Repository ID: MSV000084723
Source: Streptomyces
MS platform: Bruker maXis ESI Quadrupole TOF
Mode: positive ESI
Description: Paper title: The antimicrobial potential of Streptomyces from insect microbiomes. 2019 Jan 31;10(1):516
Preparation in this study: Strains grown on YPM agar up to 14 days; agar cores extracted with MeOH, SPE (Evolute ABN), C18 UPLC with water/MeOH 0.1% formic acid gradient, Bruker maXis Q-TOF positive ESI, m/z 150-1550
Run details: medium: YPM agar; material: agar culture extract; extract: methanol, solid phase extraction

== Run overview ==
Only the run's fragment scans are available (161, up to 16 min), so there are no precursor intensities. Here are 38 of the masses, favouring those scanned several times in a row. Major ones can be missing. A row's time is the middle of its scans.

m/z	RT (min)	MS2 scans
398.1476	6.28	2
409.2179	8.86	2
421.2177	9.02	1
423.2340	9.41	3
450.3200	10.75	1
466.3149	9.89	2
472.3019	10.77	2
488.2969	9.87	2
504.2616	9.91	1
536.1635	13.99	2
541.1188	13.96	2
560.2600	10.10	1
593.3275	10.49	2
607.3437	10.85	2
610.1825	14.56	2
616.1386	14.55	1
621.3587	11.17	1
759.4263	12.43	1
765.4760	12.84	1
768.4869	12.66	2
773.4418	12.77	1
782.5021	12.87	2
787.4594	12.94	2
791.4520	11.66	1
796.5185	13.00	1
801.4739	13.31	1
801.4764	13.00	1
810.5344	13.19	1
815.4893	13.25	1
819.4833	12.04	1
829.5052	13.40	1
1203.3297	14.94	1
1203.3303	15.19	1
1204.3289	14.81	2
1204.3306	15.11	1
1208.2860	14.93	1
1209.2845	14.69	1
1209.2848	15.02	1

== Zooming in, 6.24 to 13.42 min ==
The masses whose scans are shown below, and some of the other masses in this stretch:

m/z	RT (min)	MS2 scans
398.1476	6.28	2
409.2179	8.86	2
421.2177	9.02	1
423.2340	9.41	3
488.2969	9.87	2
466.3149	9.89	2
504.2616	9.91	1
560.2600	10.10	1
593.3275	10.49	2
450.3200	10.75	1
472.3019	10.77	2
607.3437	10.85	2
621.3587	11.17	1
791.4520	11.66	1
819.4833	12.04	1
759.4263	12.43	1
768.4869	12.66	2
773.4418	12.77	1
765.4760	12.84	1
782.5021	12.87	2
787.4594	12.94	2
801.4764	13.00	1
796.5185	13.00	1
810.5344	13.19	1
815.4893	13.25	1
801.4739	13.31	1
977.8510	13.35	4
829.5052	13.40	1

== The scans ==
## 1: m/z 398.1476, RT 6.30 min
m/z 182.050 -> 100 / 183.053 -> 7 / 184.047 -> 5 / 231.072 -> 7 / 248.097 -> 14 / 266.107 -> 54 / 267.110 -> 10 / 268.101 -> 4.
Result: Tentatively 2-Methylthioribosyl-trans-zeatin, CSc1nc(NCC=C(C)CO)c2ncn(C3OC(CO)C(O)C3O)c2n1 (C16H23N5O5S, [M+H]+).
Ranked candidates for C16H23N5O5S [M+H]+: 2-Methylthioribosyl-trans-zeatin, CSc1nc(NCC=C(C)CO)c2ncn(C3OC(CO)C(O)C3O)c2n1, p=69%; not listed, p=31%
Peaks: 184.047 C5H6N5O3+; 268.101 C13H18NO3S+ loss of C3H6N4O2

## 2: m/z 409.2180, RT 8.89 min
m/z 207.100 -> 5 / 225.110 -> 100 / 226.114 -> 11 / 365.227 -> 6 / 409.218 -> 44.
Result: C20H34NaO7+; most likely C20H34O7 as [M+Na]+. No structure assigned. Class: Carboxylic acids and derivatives.
Ranked candidates for C20H34O7 [M+Na]+: CC(O)CC1CCC(C(C)C(=O)OC(C)CC2CCC(C(C)C(=O)O)O2)O1, p=21%; not listed, p=79%
Peaks: 225.110 C10H18NaO4+ loss of C10H16O3; 365.227 C19H34NaO5+ loss of CO2; 409.218 C20H34NaO7+ precursor

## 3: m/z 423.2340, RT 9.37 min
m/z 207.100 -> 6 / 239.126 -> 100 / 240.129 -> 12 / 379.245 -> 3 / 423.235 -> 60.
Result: Tentatively Bonactin, CCC(O)CC1CCC(C(C)C(=O)OC(C)CC2CCC(C(C)C(=O)O)O2)O1 (C21H36O7, [M+Na]+). Class: Carboxylic acids and derivatives.
Ranked candidates for C21H36O7 [M+Na]+: Bonactin, CCC(O)CC1CCC(C(C)C(=O)OC(C)CC2CCC(C(C)C(=O)O)O2)O1, p=59%; homononactyl nonactate, CCC(CC1CCC(C(C)C(=O)O)O1)OC(=O)C(C)C1CCC(CC(C)O)O1, p=12%; Feigrisolide C, CCC(O)CC1CCC(O)C(C)C(=O)OC(C)CC2CCC(O2)C(C)C(=O)O1, p=5%; COC(=O)C(C)C1CCC(CC(C)OC(=O)C(C)C2CCC(CC(C)O)O2)O1 (in silico), p=3%; not listed, p=21%
Peaks: 239.126 C11H20NaO4+ loss of C10H16O3; 423.235 C21H36NaO7+ precursor

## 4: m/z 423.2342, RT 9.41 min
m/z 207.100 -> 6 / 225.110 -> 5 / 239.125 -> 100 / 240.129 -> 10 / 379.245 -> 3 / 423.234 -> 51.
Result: Putatively Bonactin (C21H36O7, [M+Na]+): CCC(O)CC1CCC(C(C)C(=O)OC(C)CC2CCC(C(C)C(=O)O)O2)O1. Compound class: Organic acids and derivatives / Carboxylic acids and derivatives.
Peaks: 239.125 C11H20NaO4+ loss of C10H16O3; 379.245 C20H36NaO5+ loss of CO2; 423.234 C21H36NaO7+ precursor

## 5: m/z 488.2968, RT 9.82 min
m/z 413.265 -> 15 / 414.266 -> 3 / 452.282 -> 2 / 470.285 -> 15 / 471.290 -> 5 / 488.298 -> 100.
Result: Likely glycocholic acid, CC(CCC(=O)NCC(=O)O)C1CCC2C3C(O)CC4CC(O)CCC4(C)C3CC(O)C12C or a close isomer (C26H43NO6, [M+Na]+). Class: Steroids and steroid derivatives.
Ranked candidates for C26H43NO6 [M+Na]+: glycocholic acid, CC(CCC(=O)NCC(=O)O)C1CCC2C3C(O)CC4CC(O)CCC4(C)C3CC(O)C12C, p=39%; CC(CCC(=O)NCC(=O)O)C1CCC2C3CC(O)C4CC(O)CCC4(C)C3CC(O)C12C, p=11%; CC(CCC(=O)NCC(=O)O)C1CCC2C3(O)CCC4CC(O)CCC4(C)C3CC(O)C12C, p=5%; not listed, p=45%
Peaks: 413.265 C24H38NaO4+ loss of C2H5NO2; 470.285 C26H41NNaO5+ loss of H2O; 488.298 C26H43NNaO6+ precursor

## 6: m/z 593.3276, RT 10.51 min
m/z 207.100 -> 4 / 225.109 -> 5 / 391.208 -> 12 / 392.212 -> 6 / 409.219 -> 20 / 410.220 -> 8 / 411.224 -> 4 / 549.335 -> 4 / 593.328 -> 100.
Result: C30H50NaO10+; most likely C30H50O10 as [M+Na]+. No structure assigned. Class: Carboxylic acids and derivatives.
Ranked candidates for C30H50O10 [M+Na]+: CC(O)CC1CCC(C(C)C(=O)OC(C)CC2CCC(C(C)C(=O)OC(C)CC3CCC(C(C)C(=O)O)O3)O2)O1 (in silico), p=13%; O=C(O)CCCCCCCCC(=O)OC(=O)CCCCCCCCC(=O)OC(=O)CCCCCCCCC(=O)O, p=8%; not listed, p=79%
Peaks: 225.109 C10H18NaO4+; 549.335 C29H50NaO8+ loss of CO2; 593.328 C30H50NaO10+ precursor

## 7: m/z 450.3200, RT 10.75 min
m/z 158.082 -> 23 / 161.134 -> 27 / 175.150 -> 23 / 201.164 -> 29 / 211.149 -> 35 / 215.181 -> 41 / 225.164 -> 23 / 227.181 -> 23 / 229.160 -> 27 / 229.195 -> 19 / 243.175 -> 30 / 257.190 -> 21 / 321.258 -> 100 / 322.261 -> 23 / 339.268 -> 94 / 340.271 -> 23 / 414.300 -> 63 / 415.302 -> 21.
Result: Likely Glycoursodeoxycholic acid, CC(CCC(=O)NCC(=O)O)C1CCC2C3C(O)CC4CC(O)CCC4(C)C3CCC12C (C26H43NO5, [M+H]+). Class: Steroids and steroid derivatives.
Ranked candidates for C26H43NO5 [M+H]+: Glycoursodeoxycholic acid, CC(CCC(=O)NCC(=O)O)C1CCC2C3C(O)CC4CC(O)CCC4(C)C3CCC12C, p=80%; glycodeoxycholic acid, CC(CCC(=O)NCC(=O)O)C1CCC2C3CCC4CC(O)CCC4(C)C3CC(O)C12C, p=3%; not listed, p=17%
Peaks: 158.082 C7H12NO3+; 161.134 C12H17+; 175.150 C13H19+; 201.164 C15H21+; 211.149 C16H19+; 215.181 C16H23+; 225.164 C17H21+; 227.181 C17H23+; 229.160 C16H21O+; 229.195 C17H25+; 243.175 C17H23O+; 257.190 C18H25O+ loss of C8H19NO4; 321.258 C24H33+; 339.268 C24H35O+; 414.300 C26H40NO3+ loss of 2 H2O

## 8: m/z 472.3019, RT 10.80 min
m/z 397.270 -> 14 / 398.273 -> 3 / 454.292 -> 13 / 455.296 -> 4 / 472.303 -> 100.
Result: Appears at about the same time as scan 7, and the two masses fit one molecule, C26H43NO5, as [M+H]+ there and [M+Na]+ here. From this scan alone: Tentatively glycodeoxycholic acid, CC(CCC(=O)NCC(=O)O)C1CCC2C3CCC4CC(O)CCC4(C)C3CC(O)C12C (C26H43NO5, [M+Na]+). Class: Steroids and steroid derivatives.
Ranked candidates for C26H43NO5 [M+Na]+: glycodeoxycholic acid, CC(CCC(=O)NCC(=O)O)C1CCC2C3CCC4CC(O)CCC4(C)C3CC(O)C12C, p=68%; Glycoursodeoxycholic acid, CC(CCC(=O)NCC(=O)O)C1CCC2C3C(O)CC4CC(O)CCC4(C)C3CCC12C, p=4%; Glycohyodeoxycholic acid, CC(CCC(=O)NCC(=O)O)C1CCC2C3CC(O)C4CC(O)CCC4(C)C3CCC12C, p=4%; not listed, p=24%
Peaks: 397.270 C24H38NaO3+ loss of C2H5NO2; 454.292 C26H41NNaO4+ loss of H2O; 472.303 C26H43NNaO5+ precursor

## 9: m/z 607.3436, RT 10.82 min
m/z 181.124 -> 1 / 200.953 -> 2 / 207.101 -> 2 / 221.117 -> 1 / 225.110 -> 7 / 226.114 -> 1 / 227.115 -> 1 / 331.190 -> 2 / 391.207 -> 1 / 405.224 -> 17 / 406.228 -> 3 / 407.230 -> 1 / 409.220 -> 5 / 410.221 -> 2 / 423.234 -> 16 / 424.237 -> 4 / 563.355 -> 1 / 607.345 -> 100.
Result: C31H52NaO10+; most likely C31H52O10 as [M+Na]+. No structure assigned. Class: Carboxylic acids and derivatives.
Ranked candidates for C31H52O10 [M+Na]+: CCC(O)CC1CCC(C(C)C(=O)OC(C)CC2CCC(C(C)C(=O)OC(C)CC3CCC(C(C)C(=O)O)O3)O2)O1, p=22%; CCC(CC1CCC(C(C)C(=O)O)O1)OC(=O)C(C)C1CCC(CC(C)OC(=O)C(C)C2CCC(CC(C)O)O2)O1 (in silico), p=7%; not listed, p=71%
Peaks: 181.124 C11H17O2+; 391.207 C20H32NaO6+; 563.355 C30H52NaO8+ loss of CO2; 607.345 C31H52NaO10+ precursor

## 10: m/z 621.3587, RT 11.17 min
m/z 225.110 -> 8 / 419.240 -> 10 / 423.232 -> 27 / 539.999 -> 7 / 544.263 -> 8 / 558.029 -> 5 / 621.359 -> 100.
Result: C32H54NaO10+; most likely C32H54O10 as [M+Na]+. No structure assigned. Class: Carboxylic acids and derivatives. This scan alone may not settle the call.
Peaks: 225.110 C10H18NaO4+; 423.232 C21H36NaO7+ loss of C11H18O3; 621.359 C32H54NaO10+ precursor

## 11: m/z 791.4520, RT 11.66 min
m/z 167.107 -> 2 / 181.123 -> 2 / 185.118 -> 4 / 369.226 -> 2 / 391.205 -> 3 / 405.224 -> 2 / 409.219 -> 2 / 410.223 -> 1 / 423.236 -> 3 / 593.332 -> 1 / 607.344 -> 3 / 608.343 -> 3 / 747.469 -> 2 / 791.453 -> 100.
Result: Likely CCC(O)CC1CCC(C(C)C(=O)OC(C)CC2CCC(C(C)C(=O)OC(C)CC3CCC(C(C)C(=O)OC(C)CC4CCC(C(C)C(=O)O)O4)O3)O2)O1 or a close isomer (C41H68O13, [M+Na]+).
Ranked candidates for C41H68O13 [M+Na]+: CCC(O)CC1CCC(C(C)C(=O)OC(C)CC2CCC(C(C)C(=O)OC(C)CC3CCC(C(C)C(=O)OC(C)CC4CCC(C(C)C(=O)O)O4)O3)O2)O1, p=41%; CCC(CC1CCC(C(C)C(=O)OC(C)CC2CCC(C(C)C(=O)O)O2)O1)OC(=O)C(C)C1CCC(CC(C)OC(=O)C(C)C2CCC(CC(C)O)O2)O1 (in silico), p=8%; not listed, p=51%
Peaks: 167.107 C10H15O2+; 181.123 C11H17O2+; 185.118 C10H17O3+; 747.469 C40H68NaO11+ loss of CO2; 791.453 C41H68NaO13+ precursor

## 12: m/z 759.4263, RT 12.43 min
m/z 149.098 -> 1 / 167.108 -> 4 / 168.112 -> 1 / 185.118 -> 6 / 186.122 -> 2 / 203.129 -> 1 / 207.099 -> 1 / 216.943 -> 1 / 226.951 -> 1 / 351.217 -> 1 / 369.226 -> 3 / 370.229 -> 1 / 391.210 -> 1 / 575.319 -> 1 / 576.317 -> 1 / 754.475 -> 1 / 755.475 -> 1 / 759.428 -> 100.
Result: Composition C40H64NaO12+; not identified further. Class: Macrolides and analogues.
Peaks: 149.098 C10H13O+; 167.108 C10H15O2+; 185.118 C10H17O3+; 203.129 C10H19O4+; 207.099 C10H16NaO3+; 759.428 C40H64NaO12+ precursor

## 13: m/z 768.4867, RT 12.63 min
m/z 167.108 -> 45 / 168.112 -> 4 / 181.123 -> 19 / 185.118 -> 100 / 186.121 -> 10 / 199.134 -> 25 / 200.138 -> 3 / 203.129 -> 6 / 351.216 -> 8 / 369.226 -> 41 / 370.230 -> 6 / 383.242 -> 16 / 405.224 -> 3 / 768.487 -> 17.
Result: Tentative: Monactin (C41H66O12, [M+NH4]+), CCC1CC2CCC(O2)C(C)C(=O)OC(C)CC2CCC(O2)C(C)C(=O)OC(C)CC2CCC(O2)C(C)C(=O)OC(C)CC2CCC(O2)C(C)C(=O)O1, or a close isomer. Compound class: Macrolides and analogues.
Peaks: 167.108 C10H15O2+; 181.123 C11H17O2+; 185.118 C10H17O3+; 199.134 C11H19O3+; 203.129 C10H19O4+; 768.487 C41H70NO12+ precursor

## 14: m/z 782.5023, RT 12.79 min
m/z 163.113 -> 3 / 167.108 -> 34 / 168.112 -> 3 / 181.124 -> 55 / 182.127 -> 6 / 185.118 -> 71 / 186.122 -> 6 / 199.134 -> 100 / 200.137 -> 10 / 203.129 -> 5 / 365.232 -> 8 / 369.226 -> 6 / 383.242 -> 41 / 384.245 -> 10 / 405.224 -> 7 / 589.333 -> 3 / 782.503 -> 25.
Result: Dinactin, CCC1CC2CCC(O2)C(C)C(=O)OC(CC)CC2CCC(O2)C(C)C(=O)OC(C)CC2CCC(O2)C(C)C(=O)OC(C)CC2CCC(O2)C(C)C(=O)O1 or a close isomer (C42H68O12, [M+NH4]+). Class: Macrolides and analogues.
Ranked candidates for C42H68O12 [M+NH4]+: Dinactin, CCC1CC2CCC(O2)C(C)C(=O)OC(CC)CC2CCC(O2)C(C)C(=O)OC(C)CC2CCC(O2)C(C)C(=O)OC(C)CC2CCC(O2)C(C)C(=O)O1, p=95%; not listed, p=5%
Peaks: 167.108 C10H15O2+; 181.124 C11H17O2+; 185.118 C10H17O3+; 199.134 C11H19O3+; 203.129 C10H19O4+; 782.503 C42H72NO12+ precursor

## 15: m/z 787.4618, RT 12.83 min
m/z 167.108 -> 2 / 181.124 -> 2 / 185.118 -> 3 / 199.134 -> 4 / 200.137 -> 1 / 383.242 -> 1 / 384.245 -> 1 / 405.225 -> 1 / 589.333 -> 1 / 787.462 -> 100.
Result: Elutes with scan 14, and the two masses fit one molecule, C42H68O12, as [M+NH4]+ there and [M+Na]+ here. Dinactin, CCC1CC2CCC(O2)C(C)C(=O)OC(CC)CC2CCC(O2)C(C)C(=O)OC(C)CC2CCC(O2)C(C)C(=O)OC(C)CC2CCC(O2)C(C)C(=O)O1 or a close isomer (C42H68O12, [M+Na]+). Class: Macrolides and analogues.
Peaks: 167.108 C10H15O2+; 181.124 C11H17O2+; 185.118 C10H17O3+; 199.134 C11H19O3+; 787.462 C42H68NaO12+ precursor

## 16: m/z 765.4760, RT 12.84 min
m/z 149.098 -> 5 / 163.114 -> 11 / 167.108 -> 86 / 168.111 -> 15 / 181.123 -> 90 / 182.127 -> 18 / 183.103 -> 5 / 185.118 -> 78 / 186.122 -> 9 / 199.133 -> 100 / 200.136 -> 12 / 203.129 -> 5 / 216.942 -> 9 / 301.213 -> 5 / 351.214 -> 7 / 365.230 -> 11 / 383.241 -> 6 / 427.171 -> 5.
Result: Elutes with scan 14, and the two masses fit one molecule, C42H68O12, as [M+NH4]+ there and [M+H]+ here. C42H68O12, [M+H]+: Dinactin or an isomer (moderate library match). CCC1CC2CCC(O2)C(C)C(=O)OC(C)CC2CCC(O2)C(C)C(=O)OC(CC)CC2CCC(O2)C(C)C(=O)OC(C)CC2CCC(O2)C(C)C(=O)O1. Belongs to Macrolides and analogues.
Peaks: 167.108 C10H15O2+; 181.123 C11H17O2+; 185.118 C10H17O3+; 199.133 C11H19O3+; 203.129 C10H19O4+

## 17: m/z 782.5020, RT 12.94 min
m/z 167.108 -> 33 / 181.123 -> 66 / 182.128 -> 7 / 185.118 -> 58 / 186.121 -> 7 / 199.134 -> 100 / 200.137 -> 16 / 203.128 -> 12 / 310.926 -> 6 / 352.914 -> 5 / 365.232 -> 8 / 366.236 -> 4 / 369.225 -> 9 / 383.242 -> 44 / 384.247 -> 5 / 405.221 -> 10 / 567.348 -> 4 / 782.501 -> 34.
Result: Likely Dinactin, CCC1CC2CCC(O2)C(C)C(=O)OC(CC)CC2CCC(O2)C(C)C(=O)OC(C)CC2CCC(O2)C(C)C(=O)OC(C)CC2CCC(O2)C(C)C(=O)O1 or a close isomer (C42H68O12, [M+NH4]+). Class: Macrolides and analogues. This scan alone may not settle the call.
Ranked candidates for C42H68O12 [M+NH4]+: Dinactin, CCC1CC2CCC(O2)C(C)C(=O)OC(CC)CC2CCC(O2)C(C)C(=O)OC(C)CC2CCC(O2)C(C)C(=O)OC(C)CC2CCC(O2)C(C)C(=O)O1, p=78%; not listed, p=22%
Peaks: 167.108 C10H15O2+; 181.123 C11H17O2+; 185.118 C10H17O3+; 199.134 C11H19O3+; 203.128 C10H19O4+; 365.232 C21H33O5+; 405.221 C30H29O+; 567.348 C31H51O9+; 782.501 C42H72NO12+ precursor

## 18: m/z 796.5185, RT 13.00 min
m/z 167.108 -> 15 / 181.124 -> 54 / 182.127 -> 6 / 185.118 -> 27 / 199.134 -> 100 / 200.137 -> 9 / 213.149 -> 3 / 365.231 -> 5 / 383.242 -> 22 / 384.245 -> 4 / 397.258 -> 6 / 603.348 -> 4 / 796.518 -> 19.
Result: Tentatively CCC1CC2CCC(O2)C(C)C(=O)OC(C)CC2CCC(O2)C(C)C(=O)OC(C(C)C)CC2CCC(O2)C(C)C(=O)OC(C)CC2CCC(O2)C(C)C(=O)O1 or a related isomer (C43H70O12, [M+NH4]+). Class: Macrolides and analogues.
Peaks: 167.108 C10H15O2+; 181.124 C11H17O2+; 185.118 C10H17O3+; 199.134 C11H19O3+; 796.518 C43H74NO12+ precursor

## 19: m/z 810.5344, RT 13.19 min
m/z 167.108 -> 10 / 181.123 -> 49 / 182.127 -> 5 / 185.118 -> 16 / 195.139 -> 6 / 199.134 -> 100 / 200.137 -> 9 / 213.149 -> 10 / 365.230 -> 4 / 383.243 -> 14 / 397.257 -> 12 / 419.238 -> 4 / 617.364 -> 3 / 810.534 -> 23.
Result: Tentatively CCC1CC2CCC(O2)C(C)C(=O)OC(C)CC2CCC(O2)C(C)C(=O)OC(C(C)C)CC2CCC(O2)C(C)C(=O)OC(CC)CC2CCC(O2)C(C)C(=O)O1 or a related isomer (C44H72O12, [M+NH4]+).
Ranked candidates for C44H72O12 [M+NH4]+: CCC1CC2CCC(O2)C(C)C(=O)OC(C)CC2CCC(O2)C(C)C(=O)OC(C(C)C)CC2CCC(O2)C(C)C(=O)OC(CC)CC2CCC(O2)C(C)C(=O)O1, p=31%; Tetranactin, CCC1CC2CCC(O2)C(C)C(=O)OC(CC)CC2CCC(O2)C(C)C(=O)OC(CC)CC2CCC(O2)C(C)C(=O)OC(CC)CC2CCC(O2)C(C)C(=O)O1, p=23%; CCC1CC2CCC(O2)C(C)C(=O)OC(C(C)C)CC2CCC(O2)C(C)C(=O)OC(CC)CC2CCC(O2)C(C)C(=O)OC(C)CC2CCC(O2)C(C)C(=O)O1, p=11%; not listed, p=35%
Peaks: 167.108 C10H15O2+; 181.123 C11H17O2+; 185.118 C10H17O3+; 195.139 C12H19O2+; 199.134 C11H19O3+; 213.149 C12H21O3+; 810.534 C44H76NO12+ precursor

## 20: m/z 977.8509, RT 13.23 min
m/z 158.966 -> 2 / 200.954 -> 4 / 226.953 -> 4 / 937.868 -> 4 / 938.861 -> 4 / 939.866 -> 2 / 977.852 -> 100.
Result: Reads as siloxane background ion. This scan alone may not settle the call.

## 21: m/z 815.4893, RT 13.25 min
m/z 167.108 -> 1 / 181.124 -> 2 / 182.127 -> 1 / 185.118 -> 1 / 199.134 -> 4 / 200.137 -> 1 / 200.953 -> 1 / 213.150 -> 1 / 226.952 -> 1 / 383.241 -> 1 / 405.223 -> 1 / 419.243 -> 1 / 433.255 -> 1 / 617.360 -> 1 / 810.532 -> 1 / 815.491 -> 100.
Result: Appears at about the same time as scan 19, and the two masses fit one molecule, C44H72O12, as [M+NH4]+ there and [M+Na]+ here. Tentatively CCC1CC2CCC(O2)C(C)C(=O)OC(C)CC2CCC(O2)C(C)C(=O)OC(C(C)C)CC2CCC(O2)C(C)C(=O)OC(CC)CC2CCC(O2)C(C)C(=O)O1 or a related isomer (C44H72O12, [M+Na]+). Another ion of the same compound would help confirm this.
Peaks: 167.108 C10H15O2+; 181.124 C11H17O2+; 185.118 C10H17O3+; 199.134 C11H19O3+; 213.150 C12H21O3+; 815.491 C44H72NaO12+ precursor

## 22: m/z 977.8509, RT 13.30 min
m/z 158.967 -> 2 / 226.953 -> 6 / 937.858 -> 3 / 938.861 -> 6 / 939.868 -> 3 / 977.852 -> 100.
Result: Reads as siloxane background ion. This scan alone may not settle the call.

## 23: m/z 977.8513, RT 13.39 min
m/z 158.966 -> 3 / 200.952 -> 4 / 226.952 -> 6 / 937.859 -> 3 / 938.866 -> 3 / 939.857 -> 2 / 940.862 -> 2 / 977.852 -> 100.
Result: Reads as siloxane background ion. This scan alone may not settle the call.

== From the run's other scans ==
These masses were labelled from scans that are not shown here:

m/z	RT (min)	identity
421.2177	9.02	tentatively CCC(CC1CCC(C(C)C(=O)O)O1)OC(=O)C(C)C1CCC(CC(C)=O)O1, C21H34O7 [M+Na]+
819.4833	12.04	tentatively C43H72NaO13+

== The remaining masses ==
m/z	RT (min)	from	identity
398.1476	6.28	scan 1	tentatively 2-Methylthioribosyl-trans-zeatin, C16H23N5O5S [M+H]+
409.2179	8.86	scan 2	probably C20H34O7 [M+Na]+
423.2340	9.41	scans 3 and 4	putatively Bonactin, C21H36O7 [M+Na]+
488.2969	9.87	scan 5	likely glycocholic acid or an isomer, C26H43NO6 [M+Na]+
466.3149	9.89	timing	probably [M+H]+ of the molecule that gives 488.2969 (likely glycocholic acid or an isomer)
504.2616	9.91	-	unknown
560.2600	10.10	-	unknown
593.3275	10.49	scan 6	probably C30H50O10 [M+Na]+
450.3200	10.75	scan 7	likely Glycoursodeoxycholic acid, C26H43NO5 [M+H]+
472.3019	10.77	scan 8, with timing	tentatively glycodeoxycholic acid, C26H43NO5 [M+Na]+, though it may just be [M+Na]+ of the molecule that gives 450.3200 (likely Glycoursodeoxycholic acid)
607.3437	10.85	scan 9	probably C31H52O10 [M+Na]+
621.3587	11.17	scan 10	probably C32H54O10 [M+Na]+
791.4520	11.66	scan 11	likely CCC(O)CC1CCC(C(C)C(=O)OC(C)CC2CCC(C(C)C(=O)OC(C)CC3CCC(C(C)C(=O)OC(C)CC4CCC(C(C)C(=O)O)O4)O3)O2)O1 or an isomer, C41H68O13 [M+Na]+
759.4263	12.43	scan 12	C40H64NaO12+
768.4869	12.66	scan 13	tentatively Monactin or an isomer, C41H66O12 [M+NH4]+
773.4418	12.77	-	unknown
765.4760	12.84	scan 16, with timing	probably [M+H]+ of the molecule that gives 782.5021 (Dinactin or an isomer), usually a lab contaminant
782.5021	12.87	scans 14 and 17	Dinactin or an isomer, C42H68O12 [M+NH4]+, usually a lab contaminant
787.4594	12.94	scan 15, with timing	probably [M+Na]+ of the molecule that gives 782.5021 (Dinactin or an isomer), usually a lab contaminant
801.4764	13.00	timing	probably [M+Na]+ of the molecule that gives 796.5185 (C43H70O12)
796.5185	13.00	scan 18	tentatively CCC1CC2CCC(O2)C(C)C(=O)OC(C)CC2CCC(O2)C(C)C(=O)OC(C(C)C)CC2CCC(O2)C(C)C(=O)OC(C)CC2CCC(O2)C(C)C(=O)O1 or an isomer, C43H70O12 [M+NH4]+
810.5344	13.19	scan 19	tentatively CCC1CC2CCC(O2)C(C)C(=O)OC(C)CC2CCC(O2)C(C)C(=O)OC(C(C)C)CC2CCC(O2)C(C)C(=O)OC(CC)CC2CCC(O2)C(C)C(=O)O1 or an isomer, C44H72O12 [M+NH4]+
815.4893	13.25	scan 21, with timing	probably [M+Na]+ of the molecule that gives 810.5344 (C44H72O12)
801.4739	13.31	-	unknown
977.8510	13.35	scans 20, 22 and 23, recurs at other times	probably a siloxane background ion (perhaps background, or a peak's tail)
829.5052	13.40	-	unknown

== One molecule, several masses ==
- At 9.87 min, 2 masses probably come from one molecule, likely glycocholic acid or an isomer (C26H43NO6): 488.2969 [M+Na]+ and 466.3149 [M+H]+.
- At 12.87 min, 3 masses probably come from one molecule, Dinactin or an isomer (C42H68O12), usually a lab contaminant: 782.5021 [M+NH4]+, 765.4760 [M+H]+ and 787.4594 [M+Na]+.
- At 13.00 min, 2 masses probably come from one molecule, tentatively CCC1CC2CCC(O2)C(C)C(=O)OC(C)CC2CCC(O2)C(C)C(=O)OC(C(C)C)CC2CCC(O2)C(C)C(=O)OC(C)CC2CCC(O2)C(C)C(=O)O1 or an isomer (C43H70O12): 796.5185 [M+NH4]+ and 801.4764 [M+Na]+.
- At 13.19 min, 2 masses probably come from one molecule, tentatively CCC1CC2CCC(O2)C(C)C(=O)OC(C)CC2CCC(O2)C(C)C(=O)OC(C(C)C)CC2CCC(O2)C(C)C(=O)OC(CC)CC2CCC(O2)C(C)C(=O)O1 or an isomer (C44H72O12): 810.5344 [M+NH4]+ and 815.4893 [M+Na]+.